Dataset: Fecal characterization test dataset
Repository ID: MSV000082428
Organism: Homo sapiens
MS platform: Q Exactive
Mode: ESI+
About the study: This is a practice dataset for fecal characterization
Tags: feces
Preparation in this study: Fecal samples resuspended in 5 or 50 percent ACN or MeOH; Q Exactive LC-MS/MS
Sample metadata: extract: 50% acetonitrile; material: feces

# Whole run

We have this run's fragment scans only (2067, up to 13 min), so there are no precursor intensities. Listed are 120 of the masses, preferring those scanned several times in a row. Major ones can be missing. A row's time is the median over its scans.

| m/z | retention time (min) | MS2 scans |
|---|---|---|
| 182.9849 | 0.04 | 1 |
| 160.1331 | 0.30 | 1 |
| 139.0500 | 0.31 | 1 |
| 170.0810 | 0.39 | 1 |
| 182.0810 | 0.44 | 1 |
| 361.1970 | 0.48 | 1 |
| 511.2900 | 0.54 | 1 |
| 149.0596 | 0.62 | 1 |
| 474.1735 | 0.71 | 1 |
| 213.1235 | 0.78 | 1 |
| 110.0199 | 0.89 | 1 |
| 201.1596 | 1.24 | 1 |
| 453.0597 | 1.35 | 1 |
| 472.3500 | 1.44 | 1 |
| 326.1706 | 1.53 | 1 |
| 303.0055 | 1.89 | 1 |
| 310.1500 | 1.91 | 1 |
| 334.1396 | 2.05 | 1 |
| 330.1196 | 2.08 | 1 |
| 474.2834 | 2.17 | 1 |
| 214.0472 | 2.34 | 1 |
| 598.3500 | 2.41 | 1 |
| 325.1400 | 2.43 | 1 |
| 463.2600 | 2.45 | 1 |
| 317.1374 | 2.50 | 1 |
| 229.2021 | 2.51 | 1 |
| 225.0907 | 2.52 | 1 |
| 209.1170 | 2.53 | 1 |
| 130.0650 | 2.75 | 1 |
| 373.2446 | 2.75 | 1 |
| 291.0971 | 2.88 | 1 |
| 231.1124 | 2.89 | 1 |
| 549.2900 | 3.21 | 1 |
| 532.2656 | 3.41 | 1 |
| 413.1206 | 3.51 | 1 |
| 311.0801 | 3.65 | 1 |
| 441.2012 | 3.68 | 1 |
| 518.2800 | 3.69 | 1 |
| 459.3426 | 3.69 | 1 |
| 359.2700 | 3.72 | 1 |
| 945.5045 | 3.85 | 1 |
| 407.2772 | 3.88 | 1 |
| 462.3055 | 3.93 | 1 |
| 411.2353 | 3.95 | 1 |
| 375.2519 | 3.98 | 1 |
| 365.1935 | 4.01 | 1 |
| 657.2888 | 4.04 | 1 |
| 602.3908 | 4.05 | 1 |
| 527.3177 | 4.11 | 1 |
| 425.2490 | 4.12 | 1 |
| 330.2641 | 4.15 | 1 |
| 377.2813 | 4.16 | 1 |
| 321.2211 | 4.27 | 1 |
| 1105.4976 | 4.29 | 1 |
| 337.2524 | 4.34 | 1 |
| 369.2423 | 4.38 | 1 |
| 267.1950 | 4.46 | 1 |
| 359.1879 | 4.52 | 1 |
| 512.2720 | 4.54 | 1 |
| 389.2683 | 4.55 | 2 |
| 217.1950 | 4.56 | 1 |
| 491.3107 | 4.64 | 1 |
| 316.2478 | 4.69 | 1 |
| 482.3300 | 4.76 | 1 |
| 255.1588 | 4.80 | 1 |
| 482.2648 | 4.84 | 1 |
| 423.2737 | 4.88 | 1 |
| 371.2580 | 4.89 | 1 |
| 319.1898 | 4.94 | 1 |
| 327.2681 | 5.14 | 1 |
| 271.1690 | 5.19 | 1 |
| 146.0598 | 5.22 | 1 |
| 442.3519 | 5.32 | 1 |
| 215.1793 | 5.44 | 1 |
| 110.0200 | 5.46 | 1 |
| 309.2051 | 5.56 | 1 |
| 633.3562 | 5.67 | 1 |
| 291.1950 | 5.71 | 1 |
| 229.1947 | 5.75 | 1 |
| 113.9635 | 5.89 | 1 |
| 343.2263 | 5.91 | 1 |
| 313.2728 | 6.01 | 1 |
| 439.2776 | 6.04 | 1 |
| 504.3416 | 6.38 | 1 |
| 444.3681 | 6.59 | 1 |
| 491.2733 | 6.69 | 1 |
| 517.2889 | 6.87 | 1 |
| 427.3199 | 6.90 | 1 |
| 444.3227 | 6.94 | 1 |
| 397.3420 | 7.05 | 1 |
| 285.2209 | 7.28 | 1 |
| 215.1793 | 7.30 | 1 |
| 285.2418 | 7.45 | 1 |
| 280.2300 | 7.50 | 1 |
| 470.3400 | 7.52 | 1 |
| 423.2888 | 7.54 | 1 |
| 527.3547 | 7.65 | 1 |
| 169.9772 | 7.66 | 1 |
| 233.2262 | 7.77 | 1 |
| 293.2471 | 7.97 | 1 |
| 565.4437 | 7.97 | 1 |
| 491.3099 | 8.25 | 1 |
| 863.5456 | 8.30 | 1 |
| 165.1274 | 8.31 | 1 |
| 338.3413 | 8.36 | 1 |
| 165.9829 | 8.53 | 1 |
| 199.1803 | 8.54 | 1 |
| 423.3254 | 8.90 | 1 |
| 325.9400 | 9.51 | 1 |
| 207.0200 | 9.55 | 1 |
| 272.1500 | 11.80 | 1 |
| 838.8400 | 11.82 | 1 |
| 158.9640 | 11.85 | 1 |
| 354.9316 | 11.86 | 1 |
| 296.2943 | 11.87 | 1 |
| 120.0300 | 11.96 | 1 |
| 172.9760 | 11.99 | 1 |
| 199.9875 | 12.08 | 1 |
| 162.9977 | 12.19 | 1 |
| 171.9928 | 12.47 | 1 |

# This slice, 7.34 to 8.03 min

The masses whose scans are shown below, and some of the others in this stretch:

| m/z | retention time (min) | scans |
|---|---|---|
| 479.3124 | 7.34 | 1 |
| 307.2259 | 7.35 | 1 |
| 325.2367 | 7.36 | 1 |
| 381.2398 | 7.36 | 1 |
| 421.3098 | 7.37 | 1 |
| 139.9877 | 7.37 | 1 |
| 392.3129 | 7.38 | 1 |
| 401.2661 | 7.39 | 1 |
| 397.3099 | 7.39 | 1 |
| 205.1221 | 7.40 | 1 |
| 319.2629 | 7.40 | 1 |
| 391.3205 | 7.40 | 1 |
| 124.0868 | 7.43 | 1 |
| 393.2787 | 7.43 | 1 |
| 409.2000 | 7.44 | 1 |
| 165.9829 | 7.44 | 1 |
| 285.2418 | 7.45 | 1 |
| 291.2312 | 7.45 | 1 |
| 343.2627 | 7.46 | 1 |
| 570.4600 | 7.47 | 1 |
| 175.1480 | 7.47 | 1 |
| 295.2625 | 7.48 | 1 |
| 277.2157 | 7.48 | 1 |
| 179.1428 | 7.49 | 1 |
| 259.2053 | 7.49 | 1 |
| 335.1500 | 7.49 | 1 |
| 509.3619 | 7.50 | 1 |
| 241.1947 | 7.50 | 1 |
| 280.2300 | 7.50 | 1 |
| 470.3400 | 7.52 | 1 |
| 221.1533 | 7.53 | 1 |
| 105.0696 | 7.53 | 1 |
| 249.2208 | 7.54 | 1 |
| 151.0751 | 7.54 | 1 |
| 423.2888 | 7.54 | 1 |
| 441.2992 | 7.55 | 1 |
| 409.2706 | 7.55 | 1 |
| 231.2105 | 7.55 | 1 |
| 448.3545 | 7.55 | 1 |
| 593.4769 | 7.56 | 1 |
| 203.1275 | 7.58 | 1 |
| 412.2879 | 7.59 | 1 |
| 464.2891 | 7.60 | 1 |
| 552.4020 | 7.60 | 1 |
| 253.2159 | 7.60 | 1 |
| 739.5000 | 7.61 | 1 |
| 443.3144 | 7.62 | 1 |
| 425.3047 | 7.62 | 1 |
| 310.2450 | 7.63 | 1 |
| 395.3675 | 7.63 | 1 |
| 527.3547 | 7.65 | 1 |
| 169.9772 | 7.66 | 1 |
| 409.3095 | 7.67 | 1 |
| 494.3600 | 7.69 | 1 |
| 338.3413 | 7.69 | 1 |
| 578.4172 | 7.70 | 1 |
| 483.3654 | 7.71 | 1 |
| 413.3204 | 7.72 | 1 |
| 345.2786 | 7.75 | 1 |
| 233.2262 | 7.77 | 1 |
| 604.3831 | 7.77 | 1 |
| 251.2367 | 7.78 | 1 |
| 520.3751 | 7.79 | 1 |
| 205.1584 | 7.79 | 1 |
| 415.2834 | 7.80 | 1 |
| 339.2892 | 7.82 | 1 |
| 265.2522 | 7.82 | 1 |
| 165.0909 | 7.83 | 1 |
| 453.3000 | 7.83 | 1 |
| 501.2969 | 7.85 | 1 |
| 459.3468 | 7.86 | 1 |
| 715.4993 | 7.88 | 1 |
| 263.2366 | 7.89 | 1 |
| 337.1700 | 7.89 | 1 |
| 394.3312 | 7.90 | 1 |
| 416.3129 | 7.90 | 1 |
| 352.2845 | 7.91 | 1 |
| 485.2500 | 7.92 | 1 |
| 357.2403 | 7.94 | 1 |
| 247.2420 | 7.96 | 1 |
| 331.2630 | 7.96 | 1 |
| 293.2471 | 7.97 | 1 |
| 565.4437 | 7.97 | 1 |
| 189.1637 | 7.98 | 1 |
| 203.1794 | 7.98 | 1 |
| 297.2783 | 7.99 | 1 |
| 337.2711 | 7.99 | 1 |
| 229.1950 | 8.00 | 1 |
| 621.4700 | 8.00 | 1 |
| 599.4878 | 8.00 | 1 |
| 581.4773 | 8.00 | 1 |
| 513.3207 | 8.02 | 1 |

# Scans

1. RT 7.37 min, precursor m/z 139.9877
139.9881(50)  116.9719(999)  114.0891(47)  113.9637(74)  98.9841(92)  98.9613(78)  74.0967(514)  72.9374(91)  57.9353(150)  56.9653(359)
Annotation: Reads as inorganic or metal-containing ion. Estimated probability 0.80.

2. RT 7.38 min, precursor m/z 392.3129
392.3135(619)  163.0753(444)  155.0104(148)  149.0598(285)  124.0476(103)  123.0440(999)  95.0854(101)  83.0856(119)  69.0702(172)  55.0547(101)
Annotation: Small ions: 123.0440 C7H7O2+, 95.0854 C7H11+, 83.0856 C6H11+, 69.0702 C5H9+, 55.0547 C4H7+. Formula: undetermined. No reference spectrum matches.

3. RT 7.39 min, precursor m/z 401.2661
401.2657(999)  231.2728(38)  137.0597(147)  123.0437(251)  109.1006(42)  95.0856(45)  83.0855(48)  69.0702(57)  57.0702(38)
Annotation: Small ions: 123.0437 C7H7O2+, 109.1006 C8H13+, 95.0856 C7H11+, 83.0855 C6H11+, 69.0702 C5H9+, 57.0702 C4H9+. Ranked ion formulas (unconfirmed): C23H38NaO4+, score 0.44. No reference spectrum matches.

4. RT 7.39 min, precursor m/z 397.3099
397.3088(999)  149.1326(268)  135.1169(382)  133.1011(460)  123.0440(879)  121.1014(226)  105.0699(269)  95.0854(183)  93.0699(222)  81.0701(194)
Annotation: Best ion formula, uncertain: C27H41O2+. Estimated probability 0.59.
Peak assignments:
397.3088 C27H41O2+ precursor
149.1326 C11H17+
135.1169 C10H15+
133.1011 C10H13+
123.0440 C7H7O2+
121.1014 C9H13+
105.0699 C8H9+
95.0854 C7H11+
93.0699 C7H9+
81.0701 C6H9+

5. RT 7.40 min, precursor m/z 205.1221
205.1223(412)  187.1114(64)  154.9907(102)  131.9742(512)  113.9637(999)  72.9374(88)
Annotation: Reads as inorganic or metal-containing ion. Estimated probability 0.80.

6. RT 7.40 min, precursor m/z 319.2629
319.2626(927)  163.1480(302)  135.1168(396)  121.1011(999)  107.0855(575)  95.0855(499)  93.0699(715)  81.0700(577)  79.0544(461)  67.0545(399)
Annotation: Tentatively the lipid FA 20:3;O methyl ester (C21H36O3, [M+H-H2O]+). Estimated probability 0.73.
Peak assignments:
319.2626 C21H35O2+ precursor
163.1480 C12H19+
135.1168 C10H15+
121.1011 C9H13+
107.0855 C8H11+
95.0855 C7H11+
93.0699 C7H9+
81.0700 C6H9+
79.0544 C6H7+
67.0545 C5H7+

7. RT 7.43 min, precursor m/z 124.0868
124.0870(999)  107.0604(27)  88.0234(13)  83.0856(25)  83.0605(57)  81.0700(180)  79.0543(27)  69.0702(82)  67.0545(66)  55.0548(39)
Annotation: The ion is C6H10N3+. Estimated probability 1.00.
Peak assignments:
124.0870 C6H10N3+ precursor
107.0604 C6H7N2+ (loss of NH3)
83.0605 C4H7N2+ (loss of C2H3N)
69.0702 C5H9+ (loss of CHN3)
67.0545 C5H7+ (loss of CH3N3)
55.0548 C4H7+ (loss of C2H3N3)

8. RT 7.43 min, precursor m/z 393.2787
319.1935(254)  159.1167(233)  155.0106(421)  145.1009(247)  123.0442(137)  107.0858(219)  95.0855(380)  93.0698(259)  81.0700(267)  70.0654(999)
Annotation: Small ions: 159.1167 C12H15+, 145.1009 C11H13+, 123.0442 C7H7O2+, 107.0858 C8H11+, 95.0855 C7H11+, 93.0698 C7H9+, 81.0700 C6H9+, 70.0654 C4H8N+. Possible markers: 70.0654 (proline immonium). Formula: undetermined. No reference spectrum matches.

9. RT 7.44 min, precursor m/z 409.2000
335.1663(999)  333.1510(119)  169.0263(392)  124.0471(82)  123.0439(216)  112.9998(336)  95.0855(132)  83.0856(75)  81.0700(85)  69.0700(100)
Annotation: Small ions: 123.0439 C7H7O2+, 95.0855 C7H11+, 83.0856 C6H11+, 81.0700 C6H9+, 69.0700 C5H9+. Formula: undetermined. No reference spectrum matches.

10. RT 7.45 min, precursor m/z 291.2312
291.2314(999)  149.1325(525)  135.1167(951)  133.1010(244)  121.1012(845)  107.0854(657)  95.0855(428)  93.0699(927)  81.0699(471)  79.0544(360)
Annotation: The ion is C19H31O2+. Estimated probability 1.00. Likely class: Fatty Acyls.
Peak assignments:
291.2314 C19H31O2+ precursor
149.1325 C11H17+
135.1167 C10H15+
133.1010 C10H13+
121.1012 C9H13+
107.0854 C8H11+
95.0855 C7H11+
93.0699 C7H9+
81.0699 C6H9+
79.0544 C6H7+

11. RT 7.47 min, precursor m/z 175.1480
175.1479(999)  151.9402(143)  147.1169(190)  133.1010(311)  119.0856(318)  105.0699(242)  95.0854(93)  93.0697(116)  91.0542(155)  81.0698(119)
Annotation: The ion is C13H19+. Estimated probability 1.00.
Peak assignments:
175.1479 C13H19+ precursor
147.1169 C11H15+ (loss of C2H4)
133.1010 C10H13+ (loss of C3H6)
119.0856 C9H11+ (loss of C4H8)
105.0699 C8H9+ (loss of C5H10)
95.0854 C7H11+ (loss of C6H8)
93.0697 C7H9+ (loss of C6H10)
91.0542 C7H7+ (loss of C6H12)
81.0698 C6H9+ (loss of C7H10)

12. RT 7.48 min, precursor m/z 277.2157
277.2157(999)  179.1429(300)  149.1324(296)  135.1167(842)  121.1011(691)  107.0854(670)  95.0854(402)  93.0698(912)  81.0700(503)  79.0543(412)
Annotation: The ion is C18H29O2+. May be an in-source fragment. Estimated probability 1.00.
Peak assignments:
277.2157 C18H29O2+ precursor
179.1429 C12H19O+ (loss of C6H10O)
149.1324 C11H17+
135.1167 C10H15+
121.1011 C9H13+
107.0854 C8H11+
95.0854 C7H11+
93.0698 C7H9+
81.0700 C6H9+
79.0543 C6H7+

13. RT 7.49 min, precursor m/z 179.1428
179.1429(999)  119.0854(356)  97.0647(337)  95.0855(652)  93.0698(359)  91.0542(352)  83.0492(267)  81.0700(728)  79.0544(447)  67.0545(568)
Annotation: The ion is C12H19O+. Estimated probability 0.99.
Peak assignments:
179.1429 C12H19O+ precursor
119.0854 C9H11+ (loss of C3H8O)
97.0647 C6H9O+ (loss of C6H10)
95.0855 C7H11+ (loss of C5H8O)
93.0698 C7H9+ (loss of C5H10O)
91.0542 C7H7+ (loss of C5H12O)
83.0492 C5H7O+ (loss of C7H12)
81.0700 C6H9+ (loss of C6H10O)
79.0544 C6H7+
67.0545 C5H7+

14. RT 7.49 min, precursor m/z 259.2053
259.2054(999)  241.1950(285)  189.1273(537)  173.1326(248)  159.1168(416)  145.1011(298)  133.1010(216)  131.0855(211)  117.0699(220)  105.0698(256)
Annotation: The ion is C18H27O+. Estimated probability 1.00.
Peak assignments:
259.2054 C18H27O+ precursor
241.1950 C18H25+ (loss of H2O)
189.1273 C13H17O+ (loss of C5H10)
173.1326 C13H17+ (loss of C5H10O)
159.1168 C12H15+
145.1011 C11H13+
133.1010 C10H13+
131.0855 C10H11+
117.0699 C9H9+
105.0698 C8H9+

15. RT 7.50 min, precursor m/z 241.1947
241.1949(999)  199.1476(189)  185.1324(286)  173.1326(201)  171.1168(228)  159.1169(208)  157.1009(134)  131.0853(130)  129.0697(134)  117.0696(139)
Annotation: The ion is C18H25+. Estimated probability 1.00.
Peak assignments:
241.1949 C18H25+ precursor
199.1476 C15H19+ (loss of C3H6)
185.1324 C14H17+ (loss of C4H8)
173.1326 C13H17+ (loss of C5H8)
171.1168 C13H15+ (loss of C5H10)
159.1169 C12H15+ (loss of C6H10)
157.1009 C12H13+ (loss of C6H12)
131.0853 C10H11+
129.0697 C10H9+
117.0696 C9H9+

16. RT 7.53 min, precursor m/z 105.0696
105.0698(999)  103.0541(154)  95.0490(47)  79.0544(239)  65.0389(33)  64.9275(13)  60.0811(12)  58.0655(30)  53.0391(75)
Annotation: The ion is C8H9+. Estimated probability 1.00.
Peak assignments:
105.0698 C8H9+ precursor
79.0544 C6H7+ (loss of C2H2)
65.0389 C5H5+ (loss of C3H4)
53.0391 C4H5+ (loss of C4H4)

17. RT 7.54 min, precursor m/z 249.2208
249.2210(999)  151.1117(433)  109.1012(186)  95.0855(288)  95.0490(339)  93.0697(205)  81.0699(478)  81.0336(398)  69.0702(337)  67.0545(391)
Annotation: The ion is C17H29O+. Estimated probability 1.00.
Peak assignments:
249.2210 C17H29O+ precursor
151.1117 C10H15O+ (loss of C7H14)
109.1012 C8H13+
95.0855 C7H11+
95.0490 C6H7O+
93.0697 C7H9+
81.0699 C6H9+
81.0336 C5H5O+
69.0702 C5H9+
67.0545 C5H7+

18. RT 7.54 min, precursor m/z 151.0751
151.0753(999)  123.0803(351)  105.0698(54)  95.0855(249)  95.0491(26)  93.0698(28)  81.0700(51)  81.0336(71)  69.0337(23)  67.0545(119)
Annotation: The ion is C9H11O2+. Estimated probability 1.00.
Peak assignments:
151.0753 C9H11O2+ precursor
123.0803 C8H11O+ (loss of CO)
105.0698 C8H9+ (loss of CH2O2)
95.0855 C7H11+ (loss of C2O2)
95.0491 C6H7O+ (loss of C3H4O)
93.0698 C7H9+ (loss of C2H2O2)
81.0700 C6H9+ (loss of C3H2O2)
81.0336 C5H5O+ (loss of C4H6O)
69.0337 C4H5O+ (loss of C5H6O)
67.0545 C5H7+ (loss of C4H4O2)

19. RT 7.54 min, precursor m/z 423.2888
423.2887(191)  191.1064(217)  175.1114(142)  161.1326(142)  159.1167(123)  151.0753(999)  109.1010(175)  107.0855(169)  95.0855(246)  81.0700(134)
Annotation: The ion is C28H39O3+. Estimated probability 0.99.
Peak assignments:
423.2887 C28H39O3+ precursor
191.1064 C12H15O2+
175.1114 C12H15O+
161.1326 C12H17+
159.1167 C12H15+
151.0753 C9H11O2+
109.1010 C8H13+
107.0855 C8H11+
95.0855 C7H11+
81.0700 C6H9+

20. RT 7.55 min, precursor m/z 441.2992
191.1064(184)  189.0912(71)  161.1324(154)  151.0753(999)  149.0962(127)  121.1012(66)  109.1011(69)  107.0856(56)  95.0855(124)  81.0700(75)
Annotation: [M+H]+ of C28H40O4; a weak lead is 13'-carboxy-gamma-tocotrienol, CC(=CCCC(C)=CCCC1(C)CCc2cc(O)c(C)c(C)c2O1)CCC=C(C)C(=O)O or something close to it. Estimated probability 0.52.
Ranked candidates for C28H40O4 [M+H]+:
13'-carboxy-gamma-tocotrienol, CC(=CCCC(C)=CCCC1(C)CCc2cc(O)c(C)c(C)c2O1)CCC=C(C)C(=O)O, p=0.41
CC(=CCCC(C)=CCCC1(C)CCc2c(C)c(O)cc(C)c2O1)CCC=C(C)C(=O)O, p=0.05
none of these, p=0.54
Peak assignments:
191.1064 C12H15O2+
189.0912 C12H13O2+
161.1324 C12H17+
151.0753 C9H11O2+
149.0962 C10H13O+
121.1012 C9H13+
109.1011 C8H13+
107.0856 C8H11+
95.0855 C7H11+
81.0700 C6H9+

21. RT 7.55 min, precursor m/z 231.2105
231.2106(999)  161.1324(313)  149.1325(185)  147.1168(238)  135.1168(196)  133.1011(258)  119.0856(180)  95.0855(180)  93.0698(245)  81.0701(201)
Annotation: The ion is C17H27+. Estimated probability 1.00.
Peak assignments:
231.2106 C17H27+ precursor
161.1324 C12H17+ (loss of C5H10)
149.1325 C11H17+ (loss of C6H10)
147.1168 C11H15+ (loss of C6H12)
135.1168 C10H15+ (loss of C7H12)
133.1011 C10H13+ (loss of C7H14)
119.0856 C9H11+
95.0855 C7H11+
93.0698 C7H9+
81.0701 C6H9+

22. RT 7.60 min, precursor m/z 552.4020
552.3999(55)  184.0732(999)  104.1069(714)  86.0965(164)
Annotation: LPC 20:0, C28H58NO7P, [M+H]+; lysophosphatidylcholine by its class-specific fragments. Branching and the place of the chain on the backbone are not determined.
Peak assignments:
552.3999 C28H59NO7P+ precursor
184.0732 C5H15NO4P+
104.1069 C5H14NO+
86.0965 C5H12N+

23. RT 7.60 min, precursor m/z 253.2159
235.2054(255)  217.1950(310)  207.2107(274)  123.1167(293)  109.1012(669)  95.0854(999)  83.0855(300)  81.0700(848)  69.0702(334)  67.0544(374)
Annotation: The ion is C16H29O2+. Estimated probability 1.00.
Peak assignments:
235.2054 C16H27O+ (loss of H2O)
217.1950 C16H25+ (loss of 2 H2O)
207.2107 C15H27+ (loss of CH2O2)
123.1167 C9H15+
109.1012 C8H13+
95.0854 C7H11+
83.0855 C6H11+
81.0700 C6H9+
69.0702 C5H9+
67.0544 C5H7+

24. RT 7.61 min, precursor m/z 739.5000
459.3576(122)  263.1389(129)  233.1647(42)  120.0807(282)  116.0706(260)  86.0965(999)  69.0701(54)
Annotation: C42H67N4O7+; most likely C42H66N4O7 as [M+H]+. No structure assigned. Estimated probability 0.92.
Ranked candidates for C42H66N4O7 [M+H]+:
CCCCCC=CCC=CCCCCCCCC(=O)NC(C(=O)NC(C(=O)NC(Cc1ccccc1)C(=O)N1CCCC1C(=O)O)C(C)CC)C(C)O (in silico), p=0.18
none of these, p=0.82
Peak assignments:
459.3576 C28H47N2O3+
263.1389 C14H19N2O3+
233.1647 C14H21N2O+
120.0807 C8H10N+
116.0706 C5H10NO2+
86.0965 C5H12N+
69.0701 C5H9+

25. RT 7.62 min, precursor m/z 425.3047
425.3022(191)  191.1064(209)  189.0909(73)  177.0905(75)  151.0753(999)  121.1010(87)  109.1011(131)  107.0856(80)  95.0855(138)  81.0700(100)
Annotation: The ion is C28H41O3+. Estimated probability 1.00.
Peak assignments:
425.3022 C28H41O3+ precursor
191.1064 C12H15O2+
189.0909 C12H13O2+
177.0905 C11H13O2+
151.0753 C9H11O2+
121.1010 C9H13+
109.1011 C8H13+
107.0856 C8H11+
95.0855 C7H11+
81.0700 C6H9+

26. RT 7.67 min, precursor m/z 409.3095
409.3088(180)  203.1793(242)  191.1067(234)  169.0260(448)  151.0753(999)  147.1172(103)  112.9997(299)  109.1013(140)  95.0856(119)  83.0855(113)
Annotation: The ion is C28H41O2+. This ion alone may not settle the call. Estimated probability 0.91.
Peak assignments:
409.3088 C28H41O2+ precursor
203.1793 C15H23+
191.1067 C12H15O2+
151.0753 C9H11O2+
147.1172 C11H15+
109.1013 C8H13+
95.0856 C7H11+
83.0855 C6H11+

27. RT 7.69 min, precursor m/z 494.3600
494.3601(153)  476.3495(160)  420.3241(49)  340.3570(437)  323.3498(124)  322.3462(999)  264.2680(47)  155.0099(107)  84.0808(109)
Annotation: C25H52NO6P, seen as [M+H]+: LPE O-20:1.
Peak assignments:
494.3601 C25H53NO6P+ precursor
476.3495 C25H51NO5P+ (loss of H2O)
420.3241 C22H47NO4P+ (loss of C3H6O2)
340.3570 C22H46NO+
322.3462 C22H44N+
155.0099 C3H8O5P+

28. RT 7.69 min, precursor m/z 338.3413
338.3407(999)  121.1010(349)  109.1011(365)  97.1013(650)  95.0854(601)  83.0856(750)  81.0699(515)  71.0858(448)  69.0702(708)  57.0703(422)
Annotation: C22H44NO+; most likely C22H43NO as [M+H]+. No structure assigned. Estimated probability 0.93.
Peak assignments:
338.3407 C22H44NO+ precursor
121.1010 C9H13+
109.1011 C8H13+
97.1013 C7H13+
95.0854 C7H11+
83.0856 C6H11+
81.0699 C6H9+
71.0858 C5H11+
69.0702 C5H9+
57.0703 C4H9+

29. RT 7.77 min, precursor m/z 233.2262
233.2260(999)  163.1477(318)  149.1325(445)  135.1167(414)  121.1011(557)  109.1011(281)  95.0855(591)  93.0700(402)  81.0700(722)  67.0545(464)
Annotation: The ion is C17H29+. Estimated probability 1.00.
Peak assignments:
233.2260 C17H29+ precursor
163.1477 C12H19+ (loss of C5H10)
149.1325 C11H17+ (loss of C6H12)
135.1167 C10H15+ (loss of C7H14)
121.1011 C9H13+
109.1011 C8H13+
95.0855 C7H11+
93.0700 C7H9+
81.0700 C6H9+
67.0545 C5H7+

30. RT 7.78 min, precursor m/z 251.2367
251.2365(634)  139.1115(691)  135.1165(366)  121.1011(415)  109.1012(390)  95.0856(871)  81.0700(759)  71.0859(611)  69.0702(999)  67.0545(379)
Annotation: The ion is C17H31O+. Estimated probability 1.00.
Peak assignments:
251.2365 C17H31O+ precursor
139.1115 C9H15O+
135.1165 C10H15+
121.1011 C9H13+
109.1012 C8H13+
95.0856 C7H11+
81.0700 C6H9+
71.0859 C5H11+
69.0702 C5H9+
67.0545 C5H7+

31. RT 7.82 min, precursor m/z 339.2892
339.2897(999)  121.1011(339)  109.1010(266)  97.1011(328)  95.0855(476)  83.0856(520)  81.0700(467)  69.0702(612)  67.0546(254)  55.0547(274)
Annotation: C21H39O3+; most likely C21H40O4 as [M+H-H2O]+. No structure assigned. Estimated probability 0.98.
Peak assignments:
339.2897 C21H39O3+ precursor
121.1011 C9H13+
109.1010 C8H13+
97.1011 C7H13+
95.0855 C7H11+
83.0856 C6H11+
81.0700 C6H9+
69.0702 C5H9+
67.0546 C5H7+
55.0547 C4H7+

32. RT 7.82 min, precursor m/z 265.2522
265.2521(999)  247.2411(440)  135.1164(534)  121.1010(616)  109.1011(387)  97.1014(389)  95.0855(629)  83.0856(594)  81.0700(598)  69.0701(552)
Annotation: The ion is C18H33O+. Estimated probability 1.00.
Peak assignments:
265.2521 C18H33O+ precursor
247.2411 C18H31+ (loss of H2O)
135.1164 C10H15+
121.1010 C9H13+
109.1011 C8H13+
97.1014 C7H13+
95.0855 C7H11+
83.0856 C6H11+
81.0700 C6H9+
69.0701 C5H9+

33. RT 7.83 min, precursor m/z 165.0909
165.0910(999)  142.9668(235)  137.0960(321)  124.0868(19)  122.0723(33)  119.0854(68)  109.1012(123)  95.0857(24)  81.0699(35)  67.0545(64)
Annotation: The ion is C10H13O2+. Estimated probability 0.99.
Ranked candidates for C10H12O2 [M+H]+:
Duroquinone, CC1=C(C)C(=O)C(C)=C(C)C1=O, p=0.36
CC1=C2CCC(C)C=C2OC1=O, p=0.04
none of these, p=0.60
Peak assignments:
165.0910 C10H13O2+ precursor
137.0960 C9H13O+ (loss of CO)
122.0723 C8H10O+•
119.0854 C9H11+ (loss of CH2O2)
109.1012 C8H13+ (loss of C2O2)
95.0857 C7H11+ (loss of C3H2O2)
81.0699 C6H9+ (loss of C4H4O2)
67.0545 C5H7+ (loss of C5H6O2)

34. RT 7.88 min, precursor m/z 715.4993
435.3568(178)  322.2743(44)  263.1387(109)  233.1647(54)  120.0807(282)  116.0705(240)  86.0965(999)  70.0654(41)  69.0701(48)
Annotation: C40H67N4O7+; most likely C40H66N4O7 as [M+H]+. No structure assigned. Estimated probability 0.94.
Peak assignments:
435.3568 C26H47N2O3+
322.2743 C20H36NO2+
263.1387 C14H19N2O3+
233.1647 C14H21N2O+
120.0807 C8H10N+
116.0705 C5H10NO2+
86.0965 C5H12N+
70.0654 C4H8N+
69.0701 C5H9+

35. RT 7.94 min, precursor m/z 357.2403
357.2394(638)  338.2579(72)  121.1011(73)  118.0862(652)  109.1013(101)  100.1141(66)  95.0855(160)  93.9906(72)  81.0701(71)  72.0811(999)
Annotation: The ion is C21H34NaO3+. This ion alone may not settle the call. Some main peaks are unassigned, so the spectrum may be mixed.

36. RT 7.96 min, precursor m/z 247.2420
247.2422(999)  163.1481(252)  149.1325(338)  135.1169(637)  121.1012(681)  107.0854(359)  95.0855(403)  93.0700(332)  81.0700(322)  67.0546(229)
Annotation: The ion is C18H31+. Estimated probability 1.00.
Peak assignments:
247.2422 C18H31+ precursor
163.1481 C12H19+ (loss of C6H12)
149.1325 C11H17+ (loss of C7H14)
135.1169 C10H15+
121.1012 C9H13+
107.0854 C8H11+
95.0855 C7H11+
93.0700 C7H9+
81.0700 C6H9+
67.0546 C5H7+

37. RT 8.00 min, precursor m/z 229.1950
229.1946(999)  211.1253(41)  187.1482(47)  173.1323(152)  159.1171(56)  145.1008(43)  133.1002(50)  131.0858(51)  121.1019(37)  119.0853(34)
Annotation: The ion is C17H25+. Estimated probability 0.99.
Peak assignments:
229.1946 C17H25+ precursor
187.1482 C14H19+ (loss of C3H6)
173.1323 C13H17+ (loss of C4H8)
159.1171 C12H15+ (loss of C5H10)
145.1008 C11H13+ (loss of C6H12)
133.1002 C10H13+ (loss of C7H12)
131.0858 C10H11+ (loss of C7H14)
121.1019 C9H13+
119.0853 C9H11+

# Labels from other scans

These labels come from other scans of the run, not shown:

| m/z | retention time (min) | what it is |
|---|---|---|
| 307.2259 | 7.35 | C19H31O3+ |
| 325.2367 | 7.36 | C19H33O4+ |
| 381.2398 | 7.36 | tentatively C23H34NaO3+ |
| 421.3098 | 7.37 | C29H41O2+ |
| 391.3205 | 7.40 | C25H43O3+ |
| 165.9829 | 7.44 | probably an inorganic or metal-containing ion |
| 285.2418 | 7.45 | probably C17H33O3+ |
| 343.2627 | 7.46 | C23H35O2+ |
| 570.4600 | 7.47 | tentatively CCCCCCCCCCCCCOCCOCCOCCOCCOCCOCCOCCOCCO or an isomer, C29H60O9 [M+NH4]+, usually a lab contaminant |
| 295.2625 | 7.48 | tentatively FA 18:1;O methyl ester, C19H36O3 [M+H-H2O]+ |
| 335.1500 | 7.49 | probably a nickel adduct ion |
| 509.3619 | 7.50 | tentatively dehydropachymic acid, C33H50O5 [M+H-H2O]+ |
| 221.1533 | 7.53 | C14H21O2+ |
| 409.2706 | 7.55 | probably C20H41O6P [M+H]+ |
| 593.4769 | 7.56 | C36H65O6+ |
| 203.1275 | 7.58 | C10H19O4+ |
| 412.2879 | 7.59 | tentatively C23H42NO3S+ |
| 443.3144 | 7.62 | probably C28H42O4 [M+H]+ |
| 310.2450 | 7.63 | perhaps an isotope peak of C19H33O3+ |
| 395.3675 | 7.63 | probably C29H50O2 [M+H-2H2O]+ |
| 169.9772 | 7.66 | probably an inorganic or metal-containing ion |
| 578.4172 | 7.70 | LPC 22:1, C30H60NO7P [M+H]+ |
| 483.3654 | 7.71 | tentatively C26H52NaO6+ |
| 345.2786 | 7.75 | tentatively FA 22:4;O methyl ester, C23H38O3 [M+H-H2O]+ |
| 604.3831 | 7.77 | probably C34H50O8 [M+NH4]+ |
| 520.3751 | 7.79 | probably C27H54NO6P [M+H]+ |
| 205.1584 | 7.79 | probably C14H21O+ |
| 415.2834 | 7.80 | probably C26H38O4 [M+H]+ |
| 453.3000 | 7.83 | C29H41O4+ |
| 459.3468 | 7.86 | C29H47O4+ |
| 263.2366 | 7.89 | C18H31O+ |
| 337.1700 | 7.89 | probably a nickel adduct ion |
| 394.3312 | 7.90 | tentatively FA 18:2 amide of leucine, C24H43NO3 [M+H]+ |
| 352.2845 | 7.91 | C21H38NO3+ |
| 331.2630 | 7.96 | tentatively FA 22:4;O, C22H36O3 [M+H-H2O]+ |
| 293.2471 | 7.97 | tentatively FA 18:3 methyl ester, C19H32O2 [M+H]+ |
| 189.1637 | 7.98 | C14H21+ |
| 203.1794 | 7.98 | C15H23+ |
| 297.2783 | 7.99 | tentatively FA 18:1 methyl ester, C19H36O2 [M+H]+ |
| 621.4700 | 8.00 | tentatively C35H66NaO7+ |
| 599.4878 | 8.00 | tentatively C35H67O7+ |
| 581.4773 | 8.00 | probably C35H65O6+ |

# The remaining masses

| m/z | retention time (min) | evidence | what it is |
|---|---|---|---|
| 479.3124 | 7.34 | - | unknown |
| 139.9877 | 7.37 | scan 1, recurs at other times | probably an inorganic or metal-containing ion (perhaps background, or a peak's tail) |
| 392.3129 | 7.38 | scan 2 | unknown |
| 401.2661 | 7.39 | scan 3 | unknown |
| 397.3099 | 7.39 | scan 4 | tentatively C27H41O2+ |
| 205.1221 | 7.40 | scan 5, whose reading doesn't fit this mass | unknown |
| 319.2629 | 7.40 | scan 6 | tentatively FA 20:3;O methyl ester, C21H36O3 [M+H-H2O]+ |
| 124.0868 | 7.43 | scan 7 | C6H10N3+ |
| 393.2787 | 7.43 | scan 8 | unknown |
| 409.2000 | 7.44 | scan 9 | unknown |
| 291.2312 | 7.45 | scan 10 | C19H31O2+ |
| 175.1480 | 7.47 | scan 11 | C13H19+ |
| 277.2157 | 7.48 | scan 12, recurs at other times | C18H29O2+ (perhaps background, or a peak's tail) |
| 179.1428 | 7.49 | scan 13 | C12H19O+ |
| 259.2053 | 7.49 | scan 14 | C18H27O+ |
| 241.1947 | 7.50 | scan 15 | C18H25+ |
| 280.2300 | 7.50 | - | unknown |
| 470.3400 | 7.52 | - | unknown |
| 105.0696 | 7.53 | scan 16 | C8H9+ |
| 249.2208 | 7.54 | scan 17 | C17H29O+ |
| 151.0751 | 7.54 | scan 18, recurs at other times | C9H11O2+ (perhaps background, or a peak's tail) |
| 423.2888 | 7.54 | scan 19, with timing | probably [M+H-H2O]+ of the molecule that gives 441.2992 (tentatively 13'-carboxy-gamma-tocotrienol or an isomer) |
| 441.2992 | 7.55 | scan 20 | tentatively 13'-carboxy-gamma-tocotrienol or an isomer, C28H40O4 [M+H]+ |
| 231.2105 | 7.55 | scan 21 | C17H27+ |
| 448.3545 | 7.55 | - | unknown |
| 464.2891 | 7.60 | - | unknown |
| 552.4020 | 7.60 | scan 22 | LPC 20:0, C28H58NO7P [M+H]+ |
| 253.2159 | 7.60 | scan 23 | C16H29O2+ |
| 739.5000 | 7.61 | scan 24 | probably C42H66N4O7 [M+H]+ |
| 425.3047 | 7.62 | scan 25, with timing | probably [M+H-H2O]+ of the molecule that gives 443.3144 (C28H42O4) |
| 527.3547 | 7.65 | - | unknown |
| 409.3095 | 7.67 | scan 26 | probably C28H41O2+ |
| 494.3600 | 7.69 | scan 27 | putatively LPE O-20:1, C25H52NO6P [M+H]+ |
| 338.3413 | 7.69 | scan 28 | probably C22H43NO [M+H]+ |
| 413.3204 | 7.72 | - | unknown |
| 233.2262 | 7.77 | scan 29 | C17H29+ |
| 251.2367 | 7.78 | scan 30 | C17H31O+ |
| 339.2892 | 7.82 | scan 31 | probably C21H40O4 [M+H-H2O]+ |
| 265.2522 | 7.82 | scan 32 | C18H33O+ |
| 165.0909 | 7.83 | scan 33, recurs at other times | C10H13O2+ (perhaps background, or a peak's tail) |
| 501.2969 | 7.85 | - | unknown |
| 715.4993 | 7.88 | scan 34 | probably C40H66N4O7 [M+H]+ |
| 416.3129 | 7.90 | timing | probably [M+Na]+ of the molecule that gives 394.3312 (tentatively FA 18:2 amide of leucine) |
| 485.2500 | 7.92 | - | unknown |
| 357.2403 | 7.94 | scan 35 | probably C21H34NaO3+ (the spectrum may be mixed) |
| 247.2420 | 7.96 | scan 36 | C18H31+ |
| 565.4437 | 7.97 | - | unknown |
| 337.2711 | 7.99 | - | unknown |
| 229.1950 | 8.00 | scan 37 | C17H25+ |
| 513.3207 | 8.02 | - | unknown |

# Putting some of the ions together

- At 7.55 min, 2 masses probably come from one molecule, tentatively 13'-carboxy-gamma-tocotrienol or an isomer (C28H40O4): 441.2992 [M+H]+ and 423.2888 [M+H-H2O]+.
- At 7.62 min, 2 masses probably come from one molecule, C28H42O4: 443.3144 [M+H]+ and 425.3047 [M+H-H2O]+.
- At 7.90 min, 2 masses probably come from one molecule, tentatively FA 18:2 amide of leucine (C24H43NO3): 394.3312 [M+H]+ and 416.3129 [M+Na]+.